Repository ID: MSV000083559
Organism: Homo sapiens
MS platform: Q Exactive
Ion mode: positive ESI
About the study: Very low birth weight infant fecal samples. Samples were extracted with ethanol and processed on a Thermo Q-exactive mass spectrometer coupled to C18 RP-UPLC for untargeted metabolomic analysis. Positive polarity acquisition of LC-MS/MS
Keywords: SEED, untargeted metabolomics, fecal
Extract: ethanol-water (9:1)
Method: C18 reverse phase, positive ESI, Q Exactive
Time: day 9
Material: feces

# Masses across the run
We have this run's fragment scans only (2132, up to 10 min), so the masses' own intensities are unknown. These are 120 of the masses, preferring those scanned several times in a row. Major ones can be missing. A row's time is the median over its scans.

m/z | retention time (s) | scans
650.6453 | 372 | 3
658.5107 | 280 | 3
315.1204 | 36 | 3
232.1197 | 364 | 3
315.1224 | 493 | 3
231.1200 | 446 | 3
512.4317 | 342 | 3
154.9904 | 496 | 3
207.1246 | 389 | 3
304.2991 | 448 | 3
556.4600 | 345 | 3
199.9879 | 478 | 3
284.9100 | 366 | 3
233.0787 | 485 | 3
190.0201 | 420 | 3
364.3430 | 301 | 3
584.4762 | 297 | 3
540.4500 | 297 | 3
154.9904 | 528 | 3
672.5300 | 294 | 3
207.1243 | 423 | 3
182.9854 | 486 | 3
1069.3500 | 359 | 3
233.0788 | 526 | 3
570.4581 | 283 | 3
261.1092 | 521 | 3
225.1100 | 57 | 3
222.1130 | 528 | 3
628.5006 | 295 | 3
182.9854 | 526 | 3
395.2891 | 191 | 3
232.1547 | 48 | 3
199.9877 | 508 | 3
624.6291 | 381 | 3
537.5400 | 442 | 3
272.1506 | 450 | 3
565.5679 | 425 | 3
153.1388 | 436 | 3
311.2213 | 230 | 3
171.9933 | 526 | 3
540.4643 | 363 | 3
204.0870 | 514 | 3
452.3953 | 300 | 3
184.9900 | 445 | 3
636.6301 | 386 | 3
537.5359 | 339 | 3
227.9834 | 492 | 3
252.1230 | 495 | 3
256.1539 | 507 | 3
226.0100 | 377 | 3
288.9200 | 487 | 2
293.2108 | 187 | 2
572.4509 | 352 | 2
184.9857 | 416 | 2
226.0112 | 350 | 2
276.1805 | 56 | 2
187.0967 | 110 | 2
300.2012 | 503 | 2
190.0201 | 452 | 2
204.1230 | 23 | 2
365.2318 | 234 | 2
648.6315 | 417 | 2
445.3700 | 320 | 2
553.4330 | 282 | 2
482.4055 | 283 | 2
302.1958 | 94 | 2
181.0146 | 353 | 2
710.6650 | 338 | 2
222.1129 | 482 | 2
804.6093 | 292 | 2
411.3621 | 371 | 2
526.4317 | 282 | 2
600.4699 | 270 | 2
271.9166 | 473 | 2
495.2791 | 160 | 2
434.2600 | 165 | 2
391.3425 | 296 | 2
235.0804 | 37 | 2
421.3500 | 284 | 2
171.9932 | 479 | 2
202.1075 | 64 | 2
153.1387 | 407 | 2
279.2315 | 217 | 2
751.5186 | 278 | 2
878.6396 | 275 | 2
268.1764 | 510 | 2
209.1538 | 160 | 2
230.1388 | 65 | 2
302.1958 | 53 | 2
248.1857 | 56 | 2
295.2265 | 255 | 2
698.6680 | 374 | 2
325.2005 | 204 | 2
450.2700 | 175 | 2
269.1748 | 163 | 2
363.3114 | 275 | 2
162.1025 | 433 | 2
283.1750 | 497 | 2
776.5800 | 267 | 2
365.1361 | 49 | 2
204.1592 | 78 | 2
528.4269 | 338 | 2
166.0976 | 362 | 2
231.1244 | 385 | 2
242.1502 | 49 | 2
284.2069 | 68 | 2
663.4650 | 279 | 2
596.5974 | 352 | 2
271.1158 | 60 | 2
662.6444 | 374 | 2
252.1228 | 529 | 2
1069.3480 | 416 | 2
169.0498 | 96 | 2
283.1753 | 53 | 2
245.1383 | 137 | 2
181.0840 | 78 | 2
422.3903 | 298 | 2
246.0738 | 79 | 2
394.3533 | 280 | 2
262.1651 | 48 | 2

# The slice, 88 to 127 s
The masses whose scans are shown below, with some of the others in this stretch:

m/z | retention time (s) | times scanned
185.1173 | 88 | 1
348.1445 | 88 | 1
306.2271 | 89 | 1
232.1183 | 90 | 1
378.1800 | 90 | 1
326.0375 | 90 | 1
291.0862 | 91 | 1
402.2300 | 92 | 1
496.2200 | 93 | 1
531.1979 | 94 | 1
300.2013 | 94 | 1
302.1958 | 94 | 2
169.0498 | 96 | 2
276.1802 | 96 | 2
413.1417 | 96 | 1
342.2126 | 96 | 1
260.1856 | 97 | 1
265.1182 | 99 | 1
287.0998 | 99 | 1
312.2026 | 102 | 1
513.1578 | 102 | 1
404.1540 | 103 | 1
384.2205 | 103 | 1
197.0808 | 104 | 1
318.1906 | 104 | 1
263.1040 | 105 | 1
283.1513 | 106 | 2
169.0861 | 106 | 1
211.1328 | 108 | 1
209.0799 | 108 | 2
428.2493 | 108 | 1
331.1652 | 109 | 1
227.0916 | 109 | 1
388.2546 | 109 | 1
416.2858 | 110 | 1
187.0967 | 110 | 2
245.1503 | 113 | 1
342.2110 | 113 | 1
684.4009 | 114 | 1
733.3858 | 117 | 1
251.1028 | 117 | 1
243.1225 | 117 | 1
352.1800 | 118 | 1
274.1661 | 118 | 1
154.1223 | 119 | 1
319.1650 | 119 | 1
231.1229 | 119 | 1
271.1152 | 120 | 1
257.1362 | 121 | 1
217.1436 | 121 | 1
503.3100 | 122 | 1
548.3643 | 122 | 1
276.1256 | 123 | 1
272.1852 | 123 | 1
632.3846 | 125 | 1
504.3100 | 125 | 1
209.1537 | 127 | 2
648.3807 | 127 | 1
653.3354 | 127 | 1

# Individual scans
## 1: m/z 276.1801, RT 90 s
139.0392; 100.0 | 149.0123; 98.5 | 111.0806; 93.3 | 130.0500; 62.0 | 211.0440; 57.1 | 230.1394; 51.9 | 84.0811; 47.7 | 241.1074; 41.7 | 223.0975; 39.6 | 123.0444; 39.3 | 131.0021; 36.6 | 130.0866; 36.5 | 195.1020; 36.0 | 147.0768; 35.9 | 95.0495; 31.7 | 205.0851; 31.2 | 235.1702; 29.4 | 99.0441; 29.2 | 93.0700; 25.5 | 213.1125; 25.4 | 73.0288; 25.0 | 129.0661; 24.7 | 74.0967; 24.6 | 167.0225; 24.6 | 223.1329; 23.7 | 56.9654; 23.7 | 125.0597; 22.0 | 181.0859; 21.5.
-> Ion formula C13H26NO5+; adduct and structure open. This scan alone may not settle the call. (p = 0.94).
Peaks: m/z 73.0288 C3H5O2+ | m/z 74.0967 C4H12N+ | m/z 84.0811 C5H10N+ | m/z 93.0700 C7H9+ | m/z 95.0495 C6H7O+ | m/z 99.0441 C5H7O2+ | m/z 111.0806 C7H11O+ | m/z 123.0444 C7H7O2+ | m/z 125.0597 C7H9O2+ | m/z 130.0500 C5H8NO3+ | m/z 130.0866 C6H12NO2+ | m/z 139.0392 C7H7O3+ | m/z 181.0859 C10H13O3+ | m/z 195.1020 C11H15O3+ | m/z 213.1125 C11H17O4+ | m/z 223.1329 C13H19O3+ | m/z 230.1394 C11H20NO4+

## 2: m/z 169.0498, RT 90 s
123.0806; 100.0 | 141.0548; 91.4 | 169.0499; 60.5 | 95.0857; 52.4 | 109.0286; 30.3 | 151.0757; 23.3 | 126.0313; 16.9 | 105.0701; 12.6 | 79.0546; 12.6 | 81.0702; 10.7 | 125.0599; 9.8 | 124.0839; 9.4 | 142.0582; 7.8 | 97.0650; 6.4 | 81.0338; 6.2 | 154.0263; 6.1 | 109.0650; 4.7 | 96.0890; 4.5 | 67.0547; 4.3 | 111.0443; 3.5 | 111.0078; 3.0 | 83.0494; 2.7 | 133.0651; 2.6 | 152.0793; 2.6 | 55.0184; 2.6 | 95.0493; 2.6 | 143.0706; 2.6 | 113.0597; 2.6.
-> C8H9O4+; most likely C8H8O4 as [M+H]+. No structure assigned.

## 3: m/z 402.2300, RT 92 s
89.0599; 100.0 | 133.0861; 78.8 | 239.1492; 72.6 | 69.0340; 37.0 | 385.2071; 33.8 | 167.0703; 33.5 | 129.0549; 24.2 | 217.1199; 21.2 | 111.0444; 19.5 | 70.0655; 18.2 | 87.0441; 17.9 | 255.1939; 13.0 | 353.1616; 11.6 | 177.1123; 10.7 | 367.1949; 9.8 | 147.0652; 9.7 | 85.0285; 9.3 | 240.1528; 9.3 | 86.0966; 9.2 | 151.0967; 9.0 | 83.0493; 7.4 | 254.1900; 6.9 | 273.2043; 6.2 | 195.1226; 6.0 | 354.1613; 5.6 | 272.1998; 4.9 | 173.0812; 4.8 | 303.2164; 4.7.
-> Small ions: 89.0599 C4H9O2+, 87.0441 C4H7O2+, 86.0966 C5H12N+, 85.0285 C4H5O2+, 70.0655 C4H8N+, 69.0340 C4H5O+. Possible markers: 89.0599 (polyethylene glycol unit), 70.0655 (proline immonium).

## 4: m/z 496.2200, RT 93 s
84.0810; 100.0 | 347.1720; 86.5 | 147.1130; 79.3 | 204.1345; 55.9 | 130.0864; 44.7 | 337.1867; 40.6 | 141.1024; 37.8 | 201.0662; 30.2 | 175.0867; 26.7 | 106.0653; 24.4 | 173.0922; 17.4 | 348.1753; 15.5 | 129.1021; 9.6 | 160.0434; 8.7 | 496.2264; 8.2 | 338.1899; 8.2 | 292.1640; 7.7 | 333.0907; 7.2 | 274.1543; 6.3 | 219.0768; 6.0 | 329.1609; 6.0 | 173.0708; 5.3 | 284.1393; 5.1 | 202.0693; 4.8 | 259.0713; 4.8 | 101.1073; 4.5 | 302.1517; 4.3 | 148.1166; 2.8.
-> C22H34N5O6S+; most likely C22H33N5O6S as [M+H]+. No structure assigned. (p = 0.99).
Peaks: m/z 84.0810 C5H10N+ | m/z 101.1073 C5H13N2+ | m/z 106.0653 C7H8N+ | m/z 129.1021 C6H13N2O+ | m/z 130.0864 C6H12NO2+ | m/z 141.1024 C7H13N2O+ | m/z 147.1130 C6H15N2O2+ | m/z 160.0434 C6H10NO2S+ | m/z 173.0708 C10H9N2O+ | m/z 173.0922 C7H13N2O3+ | m/z 175.0867 C10H11N2O+ | m/z 204.1345 C8H18N3O3+ | m/z 219.0768 C11H11N2O3+ | m/z 274.1543 C15H20N3O2+ | m/z 329.1609 C17H21N4O3+ | m/z 333.0907 C16H17N2O4S+ | m/z 337.1867 C16H25N4O4+ | m/z 347.1720 C17H23N4O4+ | m/z 496.2264 precursor
Possible structures for C22H33N5O6S [M+H]+ (probability): CC1(C)SC(C(NC(=O)C(N)c2ccccc2)C(=O)NCCCCC(N)C(=O)O)NC1C(=O)O (in silico) (22%) | none of these (78%)

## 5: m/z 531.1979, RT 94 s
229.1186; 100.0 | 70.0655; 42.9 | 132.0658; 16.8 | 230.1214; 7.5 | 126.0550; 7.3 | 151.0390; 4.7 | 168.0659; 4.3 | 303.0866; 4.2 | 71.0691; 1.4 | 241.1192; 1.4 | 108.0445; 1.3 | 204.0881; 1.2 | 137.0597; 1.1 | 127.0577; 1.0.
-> Small ions: 132.0658 C5H10NO3+, 70.0655 C4H8N+. Possible markers: 70.0655 (proline immonium).

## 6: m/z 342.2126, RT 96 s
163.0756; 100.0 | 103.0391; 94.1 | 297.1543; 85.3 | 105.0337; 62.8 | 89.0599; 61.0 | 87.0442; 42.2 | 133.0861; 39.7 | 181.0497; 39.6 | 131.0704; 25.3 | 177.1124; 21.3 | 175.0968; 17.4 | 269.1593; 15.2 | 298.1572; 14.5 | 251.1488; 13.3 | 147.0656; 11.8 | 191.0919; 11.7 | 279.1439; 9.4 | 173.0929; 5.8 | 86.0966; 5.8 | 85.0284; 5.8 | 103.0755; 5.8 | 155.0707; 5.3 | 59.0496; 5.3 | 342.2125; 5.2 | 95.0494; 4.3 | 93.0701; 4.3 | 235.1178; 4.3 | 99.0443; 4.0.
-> C14H32NO8+; most likely C14H28O8 as [M+NH4]+. No structure assigned. (p = 0.88).
Peaks: m/z 59.0496 C3H7O+ | m/z 85.0284 C4H5O2+ | m/z 87.0442 C4H7O2+ | m/z 89.0599 C4H9O2+ | m/z 93.0701 C7H9+ | m/z 95.0494 C6H7O+ | m/z 103.0391 C4H7O3+ | m/z 103.0755 C5H11O2+ | m/z 105.0337 C7H5O+ | m/z 131.0704 C6H11O3+ | m/z 133.0861 C6H13O3+ | m/z 147.0656 C6H11O4+ | m/z 155.0707 C8H11O3+ | m/z 163.0756 C10H11O2+ | m/z 175.0968 C8H15O4+ | m/z 177.1124 C8H17O4+ | m/z 181.0497 C9H9O4+ | m/z 251.1488 C11H23O6+ | m/z 269.1593 C11H25O7+ | m/z 279.1439 C12H23O7+ | m/z 297.1543 C12H25O8+ | m/z 342.2125 precursor
Possible structures for C14H28O8 [M+NH4]+ (probability): CCOC(=O)COCCOCCOCCOCCOCCO (12%) | none of these (88%)

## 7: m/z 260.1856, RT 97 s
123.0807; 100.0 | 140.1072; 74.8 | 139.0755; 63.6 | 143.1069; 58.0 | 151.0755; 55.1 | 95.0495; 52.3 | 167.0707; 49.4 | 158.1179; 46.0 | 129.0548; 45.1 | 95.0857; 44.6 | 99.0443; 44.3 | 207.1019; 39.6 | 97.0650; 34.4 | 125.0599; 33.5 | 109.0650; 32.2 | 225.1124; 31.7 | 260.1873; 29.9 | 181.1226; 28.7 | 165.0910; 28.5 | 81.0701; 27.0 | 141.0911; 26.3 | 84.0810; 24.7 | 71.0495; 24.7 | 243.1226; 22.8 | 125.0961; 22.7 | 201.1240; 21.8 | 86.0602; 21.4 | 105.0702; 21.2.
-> Ion formula C13H26NO4+; adduct and structure open. This scan alone may not settle the call. (p = 0.97).
Peaks: m/z 71.0495 C4H7O+ | m/z 81.0701 C6H9+ | m/z 95.0495 C6H7O+ | m/z 95.0857 C7H11+ | m/z 97.0650 C6H9O+ | m/z 99.0443 C5H7O2+ | m/z 105.0702 C8H9+ | m/z 109.0650 C7H9O+ | m/z 123.0807 C8H11O+ | m/z 125.0599 C7H9O2+ | m/z 125.0961 C8H13O+ | m/z 129.0548 C6H9O3+ | m/z 139.0755 C8H11O2+ | m/z 141.0911 C8H13O2+ | m/z 143.1069 C8H15O2+ | m/z 158.1179 C8H16NO2+ | m/z 165.0910 C10H13O2+ | m/z 181.1226 C11H17O2+ | m/z 260.1873 precursor

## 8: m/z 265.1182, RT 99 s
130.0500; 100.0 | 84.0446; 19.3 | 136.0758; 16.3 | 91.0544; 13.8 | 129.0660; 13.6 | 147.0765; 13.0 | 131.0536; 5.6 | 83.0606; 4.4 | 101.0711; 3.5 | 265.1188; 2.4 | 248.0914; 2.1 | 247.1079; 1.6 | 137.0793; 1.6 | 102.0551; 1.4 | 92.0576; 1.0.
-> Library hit: Phenylacetylglutamine; C13H16N2O4; [M+H]+; c1cccc(CC(=O)NC(CCC(N)=O)C(=O)O)c1. Compound class: Organic acids and derivatives > Carboxylic acids and derivatives.
Peaks: m/z 83.0606 C4H7N2+ | m/z 84.0446 C4H6NO+ | m/z 91.0544 C7H7+ benzyl/tropylium | m/z 101.0711 C4H9N2O+ | m/z 102.0551 C4H8NO2+ | m/z 129.0660 C5H9N2O2+ | m/z 130.0500 C5H8NO3+ from *C(CCC(N)=O)C(=O)O | m/z 136.0758 C8H10NO+ from *NC(=O)Cc1ccccc1 | m/z 147.0765 C5H11N2O3+ from *NC(CCC(N)=O)C(=O)O | m/z 247.1079 C13H15N2O3+ | m/z 248.0914 C13H14NO4+ | m/z 265.1188 precursor

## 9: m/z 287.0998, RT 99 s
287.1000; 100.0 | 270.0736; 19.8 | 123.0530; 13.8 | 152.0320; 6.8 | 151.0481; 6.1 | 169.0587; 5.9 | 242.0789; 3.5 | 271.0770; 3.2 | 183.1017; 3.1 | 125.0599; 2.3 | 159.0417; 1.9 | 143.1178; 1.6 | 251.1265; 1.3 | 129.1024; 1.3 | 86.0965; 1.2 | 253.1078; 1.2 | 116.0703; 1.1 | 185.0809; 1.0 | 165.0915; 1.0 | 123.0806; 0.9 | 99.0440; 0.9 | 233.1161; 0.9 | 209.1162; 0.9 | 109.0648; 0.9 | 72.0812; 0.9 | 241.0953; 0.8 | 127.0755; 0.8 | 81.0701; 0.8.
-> Appears at about the same time as scan 8, and together they fit one molecule, C13H16N2O4, as [M+H]+ there and [M+Na]+ here. C13H16N2O4, seen as [M+Na]+; assigned to Phenylacetylglutamine, NC(=O)CCC(NC(=O)Cc1ccccc1)C(=O)O. (p = 0.91). Likely class: Carboxylic acids and derivatives.
Peaks: m/z 72.0812 C4H10N+ | m/z 86.0965 C5H12N+ | m/z 99.0440 C5H7O2+ | m/z 109.0648 C7H9O+ | m/z 116.0703 C5H10NO2+ | m/z 123.0530 C4H8N2NaO+ | m/z 123.0806 C8H11O+ | m/z 125.0599 C7H9O2+ | m/z 129.1024 C6H13N2O+ | m/z 151.0481 C5H8N2NaO2+ | m/z 152.0320 C5H7NNaO3+ | m/z 159.0417 C8H8NaO2+ | m/z 165.0915 C10H13O2+ | m/z 169.0587 C5H10N2NaO3+ | m/z 183.1017 C10H15O3+ | m/z 185.0809 C9H13O4+ | m/z 242.0789 C12H13NNaO3+ | m/z 270.0736 C13H13NNaO4+ | m/z 287.1000 precursor
Possible structures for C13H16N2O4 [M+Na]+ (probability): Phenylacetylglutamine, NC(=O)CCC(NC(=O)Cc1ccccc1)C(=O)O (91%) | none of these (9%)

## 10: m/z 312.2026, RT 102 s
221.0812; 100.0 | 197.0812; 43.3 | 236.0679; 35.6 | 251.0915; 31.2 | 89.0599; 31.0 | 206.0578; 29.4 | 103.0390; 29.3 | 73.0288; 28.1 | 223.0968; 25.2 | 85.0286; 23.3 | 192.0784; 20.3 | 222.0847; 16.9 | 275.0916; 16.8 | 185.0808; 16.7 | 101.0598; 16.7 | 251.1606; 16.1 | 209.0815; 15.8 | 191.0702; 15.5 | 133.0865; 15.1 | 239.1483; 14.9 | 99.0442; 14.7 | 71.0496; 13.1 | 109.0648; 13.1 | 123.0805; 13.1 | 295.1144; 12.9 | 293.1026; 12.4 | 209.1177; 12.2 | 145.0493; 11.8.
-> Ion formula C13H30NO7+; adduct and structure open. This scan alone may not settle the call. Much of the strong signal is not assigned to this ion.

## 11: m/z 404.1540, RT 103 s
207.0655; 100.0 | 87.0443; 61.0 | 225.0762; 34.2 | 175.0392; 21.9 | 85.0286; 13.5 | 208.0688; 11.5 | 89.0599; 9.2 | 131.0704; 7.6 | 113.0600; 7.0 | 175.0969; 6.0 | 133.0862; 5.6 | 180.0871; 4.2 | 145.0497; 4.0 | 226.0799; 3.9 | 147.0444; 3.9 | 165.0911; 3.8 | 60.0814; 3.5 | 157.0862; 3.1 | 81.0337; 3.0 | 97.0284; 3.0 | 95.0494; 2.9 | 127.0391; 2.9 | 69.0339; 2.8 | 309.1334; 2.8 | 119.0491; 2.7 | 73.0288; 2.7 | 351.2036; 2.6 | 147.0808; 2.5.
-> [M+NH4]+ of C17H22O10; a weak lead is Sinapic acid O-glucoside, COc1cc(C=CC(=O)O)cc(OC)c1OC1OC(CO)C(O)C(O)C1O or something close to it. (p = 0.52). Likely class: Organooxygen compounds.
Peaks: m/z 85.0286 C4H5O2+ | m/z 87.0443 C4H7O2+ | m/z 89.0599 C4H9O2+ | m/z 113.0600 C6H9O2+ | m/z 131.0704 C6H11O3+ | m/z 133.0862 C6H13O3+ | m/z 145.0497 C6H9O4+ | m/z 175.0392 C10H7O3+ | m/z 175.0969 C8H15O4+ | m/z 180.0871 C6H14NO5+ | m/z 207.0655 C11H11O4+ | m/z 225.0762 C11H13O5+
Possible structures for C17H22O10 [M+NH4]+ (probability): Sinapic acid O-glucoside, COc1cc(C=CC(=O)O)cc(OC)c1OC1OC(CO)C(O)C(O)C1O (44%) | Sinapoylhexoside, COc1cc(C=CC(=O)OC2OC(CO)C(O)C(O)C2O)cc(OC)c1O (40%) | none of these (16%)

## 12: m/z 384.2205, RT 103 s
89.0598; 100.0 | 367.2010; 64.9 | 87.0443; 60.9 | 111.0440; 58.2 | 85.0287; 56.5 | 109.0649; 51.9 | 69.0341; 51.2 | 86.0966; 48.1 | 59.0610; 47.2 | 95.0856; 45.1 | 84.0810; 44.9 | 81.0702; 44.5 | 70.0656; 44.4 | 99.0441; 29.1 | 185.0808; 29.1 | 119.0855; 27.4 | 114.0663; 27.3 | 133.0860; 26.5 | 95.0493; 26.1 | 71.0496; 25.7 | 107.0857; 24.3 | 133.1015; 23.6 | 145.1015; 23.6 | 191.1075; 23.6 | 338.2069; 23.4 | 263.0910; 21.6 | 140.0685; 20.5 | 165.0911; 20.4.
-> Small ions: 145.1015 C11H13+, 133.1015 C10H13+, 119.0855 C9H11+, 107.0857 C8H11+, 95.0856 C7H11+, 89.0598 C4H9O2+, 87.0443 C4H7O2+, 86.0966 C5H12N+, 85.0287 C4H5O2+, 84.0810 C5H10N+, 81.0702 C6H9+, 71.0496 C4H7O+, 70.0656 C4H8N+, 69.0341 C4H5O+, 59.0610 C2H7N2+. Possible markers: 89.0598 (polyethylene glycol unit), 86.0966 (leucine or isoleucine immonium), 84.0810 (lysine or pipecolate immonium).

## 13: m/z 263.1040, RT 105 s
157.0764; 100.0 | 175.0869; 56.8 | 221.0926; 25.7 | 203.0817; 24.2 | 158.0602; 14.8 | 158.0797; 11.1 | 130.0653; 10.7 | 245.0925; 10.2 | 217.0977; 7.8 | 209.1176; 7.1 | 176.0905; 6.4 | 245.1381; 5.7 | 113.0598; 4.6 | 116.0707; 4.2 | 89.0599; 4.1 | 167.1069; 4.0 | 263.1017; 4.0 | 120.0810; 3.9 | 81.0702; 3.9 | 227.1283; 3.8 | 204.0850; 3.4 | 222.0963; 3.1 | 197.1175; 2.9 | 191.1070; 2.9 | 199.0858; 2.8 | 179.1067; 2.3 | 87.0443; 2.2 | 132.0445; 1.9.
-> C13H15N2O4+; most likely C13H14N2O4 as [M+H]+. No structure assigned. (p = 0.96). Likely class: Indoles and derivatives.
Peaks: m/z 89.0599 C4H9O2+ | m/z 113.0598 C6H9O2+ | m/z 116.0707 C5H10NO2+ | m/z 130.0653 C9H8N+ | m/z 157.0764 C10H9N2+ | m/z 158.0602 C10H8NO+ | m/z 167.1069 C10H15O2+ | m/z 175.0869 C10H11N2O+ | m/z 203.0817 C11H11N2O2+ | m/z 217.0977 C12H13N2O2+ | m/z 221.0926 C11H13N2O3+ | m/z 245.0925 C13H13N2O3+ | m/z 263.1017 precursor
Possible structures for C13H14N2O4 [M+H]+ (probability): CC(=O)N1C(C(=O)O)CC2(O)c3ccccc3NC12 (40%) | 2-acetamido-3-(2-oxo-1,3-dihydroindol-3-yl)propanoic acid, CC(=O)NC(CC1C(=O)Nc2ccccc21)C(=O)O (16%) | none of these (44%)

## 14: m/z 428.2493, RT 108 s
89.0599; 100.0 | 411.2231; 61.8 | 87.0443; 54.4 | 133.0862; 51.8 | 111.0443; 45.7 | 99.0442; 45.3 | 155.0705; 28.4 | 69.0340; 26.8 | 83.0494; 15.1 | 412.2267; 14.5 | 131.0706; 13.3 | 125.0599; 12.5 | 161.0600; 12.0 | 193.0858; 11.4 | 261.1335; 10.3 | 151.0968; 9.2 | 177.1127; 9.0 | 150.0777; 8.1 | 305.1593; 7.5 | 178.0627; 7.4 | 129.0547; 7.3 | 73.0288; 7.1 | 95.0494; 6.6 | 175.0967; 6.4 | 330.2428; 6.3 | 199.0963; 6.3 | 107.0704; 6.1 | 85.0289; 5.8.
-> C18H38NO10+; most likely C18H34O10 as [M+NH4]+. No structure assigned. (p = 0.97).
Peaks: m/z 69.0340 C4H5O+ | m/z 73.0288 C3H5O2+ | m/z 83.0494 C5H7O+ | m/z 85.0289 C4H5O2+ | m/z 87.0443 C4H7O2+ | m/z 89.0599 C4H9O2+ | m/z 95.0494 C6H7O+ | m/z 99.0442 C5H7O2+ | m/z 107.0704 C4H11O3+ | m/z 111.0443 C6H7O2+ | m/z 125.0599 C7H9O2+ | m/z 129.0547 C6H9O3+ | m/z 131.0706 C6H11O3+ | m/z 133.0862 C6H13O3+ | m/z 151.0968 C6H15O4+ | m/z 155.0705 C8H11O3+ | m/z 161.0600 C10H9O2+ | m/z 175.0967 C8H15O4+ | m/z 177.1127 C8H17O4+ | m/z 193.0858 C11H13O3+ | m/z 199.0963 C10H15O4+ | m/z 411.2231 C18H35O10+

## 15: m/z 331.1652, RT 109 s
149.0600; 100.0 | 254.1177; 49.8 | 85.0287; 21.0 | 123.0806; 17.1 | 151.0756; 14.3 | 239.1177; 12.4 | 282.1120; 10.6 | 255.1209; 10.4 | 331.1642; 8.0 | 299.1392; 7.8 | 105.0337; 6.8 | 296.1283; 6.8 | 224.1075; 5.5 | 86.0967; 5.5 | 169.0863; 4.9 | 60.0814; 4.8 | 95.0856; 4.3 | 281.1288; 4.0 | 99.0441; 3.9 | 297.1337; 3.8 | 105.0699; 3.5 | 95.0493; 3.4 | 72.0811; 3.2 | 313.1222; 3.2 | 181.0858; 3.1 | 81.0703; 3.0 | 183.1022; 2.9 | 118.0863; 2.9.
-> Ion formula C18H23N2O4+; adduct and structure open. (p = 0.97).
Peaks: m/z 60.0814 C3H10N+ | m/z 85.0287 C4H5O2+ | m/z 86.0967 C5H12N+ | m/z 95.0856 C7H11+ | m/z 105.0337 C7H5O+ | m/z 123.0806 C8H11O+ | m/z 149.0600 C9H9O2+ | m/z 151.0756 C9H11O2+ | m/z 169.0863 C9H13O3+ | m/z 224.1075 C15H14NO+ | m/z 239.1177 C15H15N2O+ | m/z 254.1177 C16H16NO2+ | m/z 281.1288 C17H17N2O2+ | m/z 282.1120 C17H16NO3+ | m/z 296.1283 C18H18NO3+ | m/z 299.1392 C17H19N2O3+ | m/z 331.1642 precursor

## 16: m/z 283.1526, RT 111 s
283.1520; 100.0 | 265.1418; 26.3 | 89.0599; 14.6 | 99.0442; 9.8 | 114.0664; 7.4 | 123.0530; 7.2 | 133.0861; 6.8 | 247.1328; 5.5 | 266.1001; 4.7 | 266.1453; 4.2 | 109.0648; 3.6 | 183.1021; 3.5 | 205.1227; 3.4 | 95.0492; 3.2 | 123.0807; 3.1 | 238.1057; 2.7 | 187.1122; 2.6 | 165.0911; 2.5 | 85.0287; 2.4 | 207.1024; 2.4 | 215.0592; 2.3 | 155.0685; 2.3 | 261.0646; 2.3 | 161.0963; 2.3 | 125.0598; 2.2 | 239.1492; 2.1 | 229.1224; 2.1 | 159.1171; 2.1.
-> Neutral losses: H2O to 265.1418, 2 H2O to 247.1328. Small ions: 159.1171 C12H15+, 89.0599 C4H9O2+, 85.0287 C4H5O2+. Possible markers: 89.0599 (polyethylene glycol unit).

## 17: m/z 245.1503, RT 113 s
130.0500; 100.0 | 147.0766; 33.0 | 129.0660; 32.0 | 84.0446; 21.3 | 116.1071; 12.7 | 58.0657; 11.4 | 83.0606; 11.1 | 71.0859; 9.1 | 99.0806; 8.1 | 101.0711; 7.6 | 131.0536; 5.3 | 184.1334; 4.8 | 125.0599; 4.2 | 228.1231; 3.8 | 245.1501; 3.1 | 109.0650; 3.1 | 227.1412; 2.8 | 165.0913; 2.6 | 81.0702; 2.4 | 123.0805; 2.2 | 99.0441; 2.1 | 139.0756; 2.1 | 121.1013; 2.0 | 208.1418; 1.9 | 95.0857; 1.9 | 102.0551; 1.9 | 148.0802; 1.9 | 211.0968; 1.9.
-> Level 2: C11H20N2O4 | [M+H]+ | CCCCCC(=O)NC(CCC(N)=O)C(=O)O.
Peaks: m/z 71.0859 C5H11+ from *CCCCC | m/z 83.0606 C4H7N2+ | m/z 84.0446 C4H6NO+ | m/z 99.0806 C6H11O+ from *C(=O)CCCCC | m/z 101.0711 C4H9N2O+ | m/z 102.0551 C4H8NO2+ | m/z 116.1071 C6H14NO+ from *NC(=O)CCCCC | m/z 129.0660 C5H9N2O2+ | m/z 130.0500 C5H8NO3+ from *C(CCC(N)=O)C(=O)O | m/z 147.0766 C5H11N2O3+ from *NC(CCC(N)=O)C(=O)O | m/z 228.1231 C11H18NO4+ | m/z 245.1501 precursor

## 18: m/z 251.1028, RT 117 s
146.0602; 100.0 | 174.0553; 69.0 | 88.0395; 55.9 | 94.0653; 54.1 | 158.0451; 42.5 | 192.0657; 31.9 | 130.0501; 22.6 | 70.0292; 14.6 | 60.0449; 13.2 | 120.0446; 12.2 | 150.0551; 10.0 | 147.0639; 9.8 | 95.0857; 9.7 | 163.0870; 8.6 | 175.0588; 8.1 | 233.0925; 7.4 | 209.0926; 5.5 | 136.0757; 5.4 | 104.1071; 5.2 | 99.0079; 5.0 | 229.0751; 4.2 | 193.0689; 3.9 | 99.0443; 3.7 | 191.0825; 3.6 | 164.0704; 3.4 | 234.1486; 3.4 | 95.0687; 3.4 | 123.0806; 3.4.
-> Level 2: C12H14N2O4 | [M+H]+ | C(=O)(O)C(CC(=O)c1ccccc1N)NC(C)=O.
Peaks: m/z 60.0449 C2H6NO+ | m/z 70.0292 C3H4NO+ | m/z 88.0395 C3H6NO2+ | m/z 94.0653 C6H8N+ from *c1ccccc1N | m/z 95.0857 C7H11+ | m/z 99.0079 C4H3O3+ | m/z 120.0446 C7H6NO+ from *C(=O)c1ccccc1N | m/z 130.0501 C5H8NO3+ from *CC(NC(C)=O)C(=O)O | m/z 136.0757 C8H10NO+ from *CC(=O)c1ccccc1N | m/z 146.0602 C9H8NO+ | m/z 150.0551 C8H8NO2+ | m/z 158.0451 C6H8NO4+ from *C(=O)CC(NC(C)=O)C(=O)O | m/z 163.0870 C9H11N2O+ | m/z 164.0704 C9H10NO2+ | m/z 174.0553 C10H8NO2+ | m/z 191.0825 C10H11N2O2+ | m/z 192.0657 C10H10NO3+ from *C(CC(=O)c1ccccc1N)C(=O)O | m/z 209.0926 C10H13N2O3+ | m/z 233.0925 C12H13N2O3+

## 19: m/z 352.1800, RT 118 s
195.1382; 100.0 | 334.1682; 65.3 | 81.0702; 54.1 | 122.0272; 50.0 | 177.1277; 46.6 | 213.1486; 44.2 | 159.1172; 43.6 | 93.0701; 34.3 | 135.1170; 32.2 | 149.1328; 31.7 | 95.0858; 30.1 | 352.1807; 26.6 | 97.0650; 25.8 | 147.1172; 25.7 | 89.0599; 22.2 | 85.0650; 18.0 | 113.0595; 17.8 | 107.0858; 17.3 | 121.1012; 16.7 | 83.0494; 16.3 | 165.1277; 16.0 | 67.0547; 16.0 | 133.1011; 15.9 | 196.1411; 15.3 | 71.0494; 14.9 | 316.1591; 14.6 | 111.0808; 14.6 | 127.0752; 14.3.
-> C15H30NO6S+; most likely C15H29NO6S as [M+H]+. No structure assigned. (p = 0.90). Likely class: Carboxylic acids and derivatives.
Peaks: m/z 67.0547 C5H7+ | m/z 71.0494 C4H7O+ | m/z 81.0702 C6H9+ | m/z 83.0494 C5H7O+ | m/z 85.0650 C5H9O+ | m/z 89.0599 C4H9O2+ | m/z 93.0701 C7H9+ | m/z 95.0858 C7H11+ | m/z 97.0650 C6H9O+ | m/z 107.0858 C8H11+ | m/z 111.0808 C7H11O+ | m/z 113.0595 C6H9O2+ | m/z 121.1012 C9H13+ | m/z 122.0272 C3H8NO2S+ | m/z 127.0752 C7H11O2+ | m/z 133.1011 C10H13+ | m/z 135.1170 C10H15+ | m/z 147.1172 C11H15+ | m/z 149.1328 C11H17+ | m/z 159.1172 C12H15+ | m/z 165.1277 C11H17O+ | m/z 177.1277 C12H17O+ | m/z 195.1382 C12H19O2+ | m/z 213.1486 C12H21O3+ | m/z 316.1591 C15H26NO4S+ | m/z 334.1682 C15H28NO5S+ | m/z 352.1807 precursor

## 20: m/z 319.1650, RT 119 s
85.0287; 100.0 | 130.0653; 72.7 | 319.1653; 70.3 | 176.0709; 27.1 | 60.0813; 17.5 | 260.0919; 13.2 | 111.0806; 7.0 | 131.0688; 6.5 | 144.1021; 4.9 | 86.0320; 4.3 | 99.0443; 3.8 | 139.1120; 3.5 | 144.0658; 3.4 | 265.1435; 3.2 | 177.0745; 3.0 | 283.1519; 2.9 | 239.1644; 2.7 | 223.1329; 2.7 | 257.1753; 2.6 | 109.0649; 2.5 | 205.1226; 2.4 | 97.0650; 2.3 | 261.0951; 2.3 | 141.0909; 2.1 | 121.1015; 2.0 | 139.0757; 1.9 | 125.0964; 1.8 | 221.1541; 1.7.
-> [M+H]+ of C17H22N2O4, probably C[N+](C)(C)CC(CC(=O)[O-])OC(=O)Cc1c[nH]c2ccccc12. (p = 0.70).
Peaks: m/z 60.0813 C3H10N+ protonated trimethylamine | m/z 85.0287 C4H5O2+ acylcarnitine marker | m/z 111.0806 C7H11O+ | m/z 130.0653 C9H8N+ indolylmethyl (quinolinium) | m/z 144.1021 C7H14NO2+ from *C(CC(=O)[O-])C[N+](C)(C)C | m/z 176.0709 C10H10NO2+ from *OC(=O)Cc1c[nH]c2ccccc12 | m/z 260.0919 C14H14NO4+ | m/z 319.1653 precursor
Possible structures for C17H22N2O4 [M+H]+ (probability): C[N+](C)(C)CC(CC(=O)[O-])OC(=O)Cc1c[nH]c2ccccc12 (70%) | none of these (30%)

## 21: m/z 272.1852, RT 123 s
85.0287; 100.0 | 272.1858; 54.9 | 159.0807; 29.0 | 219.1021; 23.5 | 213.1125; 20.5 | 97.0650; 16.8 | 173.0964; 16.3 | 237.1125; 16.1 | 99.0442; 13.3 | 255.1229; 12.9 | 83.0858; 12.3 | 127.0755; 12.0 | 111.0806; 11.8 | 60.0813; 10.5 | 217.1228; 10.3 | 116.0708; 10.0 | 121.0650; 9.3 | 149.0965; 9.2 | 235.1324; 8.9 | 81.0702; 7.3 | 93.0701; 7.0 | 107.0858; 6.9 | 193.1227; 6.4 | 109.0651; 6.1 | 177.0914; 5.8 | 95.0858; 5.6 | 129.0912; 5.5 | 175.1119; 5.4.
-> acylcarnitine; CAR 7:1; C14H25NO4; [M+H]+.
Peaks: m/z 60.0813 C3H10N+ | m/z 81.0702 C6H9+ | m/z 83.0858 C6H11+ | m/z 85.0287 C4H5O2+ | m/z 93.0701 C7H9+ | m/z 95.0858 C7H11+ | m/z 97.0650 C6H9O+ | m/z 99.0442 C5H7O2+ | m/z 107.0858 C8H11+ | m/z 109.0651 C7H9O+ | m/z 111.0806 C7H11O+ | m/z 116.0708 C5H10NO2+ | m/z 121.0650 C8H9O+ | m/z 127.0755 C7H11O2+ | m/z 129.0912 C7H13O2+ | m/z 149.0965 C10H13O+ | m/z 159.0807 C11H11O+ | m/z 173.0964 C12H13O+ | m/z 175.1119 C12H15O+ | m/z 177.0914 C11H13O2+ | m/z 193.1227 C12H17O2+ | m/z 213.1125 C11H17O4+ | m/z 272.1858 precursor

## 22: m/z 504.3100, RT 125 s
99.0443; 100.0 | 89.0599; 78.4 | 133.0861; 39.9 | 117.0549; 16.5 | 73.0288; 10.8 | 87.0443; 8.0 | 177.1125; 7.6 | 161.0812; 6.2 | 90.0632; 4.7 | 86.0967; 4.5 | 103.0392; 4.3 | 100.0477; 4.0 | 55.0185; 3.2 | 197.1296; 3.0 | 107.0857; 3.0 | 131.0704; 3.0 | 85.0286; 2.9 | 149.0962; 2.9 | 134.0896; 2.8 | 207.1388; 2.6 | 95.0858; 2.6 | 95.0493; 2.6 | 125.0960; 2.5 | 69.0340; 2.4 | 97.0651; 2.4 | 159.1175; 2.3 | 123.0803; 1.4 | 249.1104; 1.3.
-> [M+H]+ of C22H46O12, probably undecaethylene glycol, OCCOCCOCCOCCOCCOCCOCCOCCOCCOCCOCCO. (p = 0.86) Likely class: Organooxygen compounds. The selected precursor is its M+1 isotope peak.

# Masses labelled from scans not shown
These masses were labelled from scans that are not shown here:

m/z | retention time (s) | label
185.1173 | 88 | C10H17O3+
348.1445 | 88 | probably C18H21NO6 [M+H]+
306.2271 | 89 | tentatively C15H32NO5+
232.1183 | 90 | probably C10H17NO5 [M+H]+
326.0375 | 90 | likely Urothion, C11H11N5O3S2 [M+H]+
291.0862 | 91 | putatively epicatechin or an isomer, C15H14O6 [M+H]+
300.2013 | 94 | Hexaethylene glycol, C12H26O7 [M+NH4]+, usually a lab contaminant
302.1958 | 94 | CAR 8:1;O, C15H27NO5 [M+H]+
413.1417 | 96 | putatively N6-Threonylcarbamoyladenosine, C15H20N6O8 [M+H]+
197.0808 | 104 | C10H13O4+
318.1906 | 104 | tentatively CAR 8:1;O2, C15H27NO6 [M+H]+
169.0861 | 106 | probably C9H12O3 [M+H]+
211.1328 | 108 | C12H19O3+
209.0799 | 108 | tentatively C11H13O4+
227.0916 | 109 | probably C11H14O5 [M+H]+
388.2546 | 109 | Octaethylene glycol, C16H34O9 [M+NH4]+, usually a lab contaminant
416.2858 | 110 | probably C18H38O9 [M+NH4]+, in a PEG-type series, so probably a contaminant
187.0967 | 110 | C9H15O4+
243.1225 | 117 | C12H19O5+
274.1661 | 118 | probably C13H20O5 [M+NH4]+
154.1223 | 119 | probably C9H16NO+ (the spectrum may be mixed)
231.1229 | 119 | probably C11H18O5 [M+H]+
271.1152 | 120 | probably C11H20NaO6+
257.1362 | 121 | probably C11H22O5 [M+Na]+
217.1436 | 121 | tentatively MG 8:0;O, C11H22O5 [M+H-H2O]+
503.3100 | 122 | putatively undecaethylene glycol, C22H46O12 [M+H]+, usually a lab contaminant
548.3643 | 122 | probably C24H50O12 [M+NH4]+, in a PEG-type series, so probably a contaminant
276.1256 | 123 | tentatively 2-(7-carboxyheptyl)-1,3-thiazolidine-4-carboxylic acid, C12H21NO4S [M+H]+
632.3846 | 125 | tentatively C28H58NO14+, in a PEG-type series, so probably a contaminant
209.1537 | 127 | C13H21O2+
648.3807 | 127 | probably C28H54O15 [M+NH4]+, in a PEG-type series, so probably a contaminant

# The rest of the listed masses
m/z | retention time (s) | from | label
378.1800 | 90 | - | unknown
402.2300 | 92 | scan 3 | unknown
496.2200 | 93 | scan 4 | probably C22H33N5O6S [M+H]+
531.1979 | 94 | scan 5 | unknown
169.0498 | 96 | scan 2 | probably C8H8O4 [M+H]+
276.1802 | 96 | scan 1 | probably C13H26NO5+
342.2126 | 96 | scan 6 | probably C14H28O8 [M+NH4]+
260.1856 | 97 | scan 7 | probably C13H26NO4+
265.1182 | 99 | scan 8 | putatively Phenylacetylglutamine, C13H16N2O4 [M+H]+
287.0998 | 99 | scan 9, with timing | probably [M+Na]+ of the molecule that gives 265.1182 (putatively Phenylacetylglutamine)
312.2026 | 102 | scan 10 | probably C13H30NO7+ (the spectrum may be mixed)
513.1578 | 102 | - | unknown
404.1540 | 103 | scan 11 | tentatively Sinapic acid O-glucoside or an isomer, C17H22O10 [M+NH4]+
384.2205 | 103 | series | likely a PEG-type polymer or detergent, in a series with steps of C2H4O
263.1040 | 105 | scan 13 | probably C13H14N2O4 [M+H]+
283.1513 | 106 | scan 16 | unknown
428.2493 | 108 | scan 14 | probably C18H34O10 [M+NH4]+, in a PEG-type series, so probably a contaminant
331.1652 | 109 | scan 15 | C18H23N2O4+
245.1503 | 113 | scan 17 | putatively CCCCCC(=O)NC(CCC(N)=O)C(=O)O, C11H20N2O4 [M+H]+
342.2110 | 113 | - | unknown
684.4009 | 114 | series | likely a PEG-type polymer or detergent, in a series with steps of C2H4O
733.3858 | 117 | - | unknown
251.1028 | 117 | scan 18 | putatively CC(=O)NC(CC(=O)c1ccccc1N)C(=O)O, C12H14N2O4 [M+H]+
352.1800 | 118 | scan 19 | probably C15H29NO6S [M+H]+
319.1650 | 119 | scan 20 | likely C[N+](C)(C)CC(CC(=O)[O-])OC(=O)Cc1c[nH]c2ccccc12, C17H22N2O4 [M+H]+
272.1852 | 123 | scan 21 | CAR 7:1, C14H25NO4 [M+H]+
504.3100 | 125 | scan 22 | perhaps an isotope peak of C22H47O12+
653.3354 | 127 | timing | probably [M+Na]+ of the molecule that gives 648.3807 (C28H54O15), in a PEG-type series, so probably a contaminant

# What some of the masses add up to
- At 99 s, 2 masses probably come from one molecule, putatively Phenylacetylglutamine (C13H16N2O4): 265.1182 [M+H]+ and 287.0998 [M+Na]+.
- At 127 s, 2 masses probably come from one molecule, C28H54O15, in a PEG-type series, so probably a contaminant: 648.3807 [M+NH4]+ and 653.3354 [M+Na]+.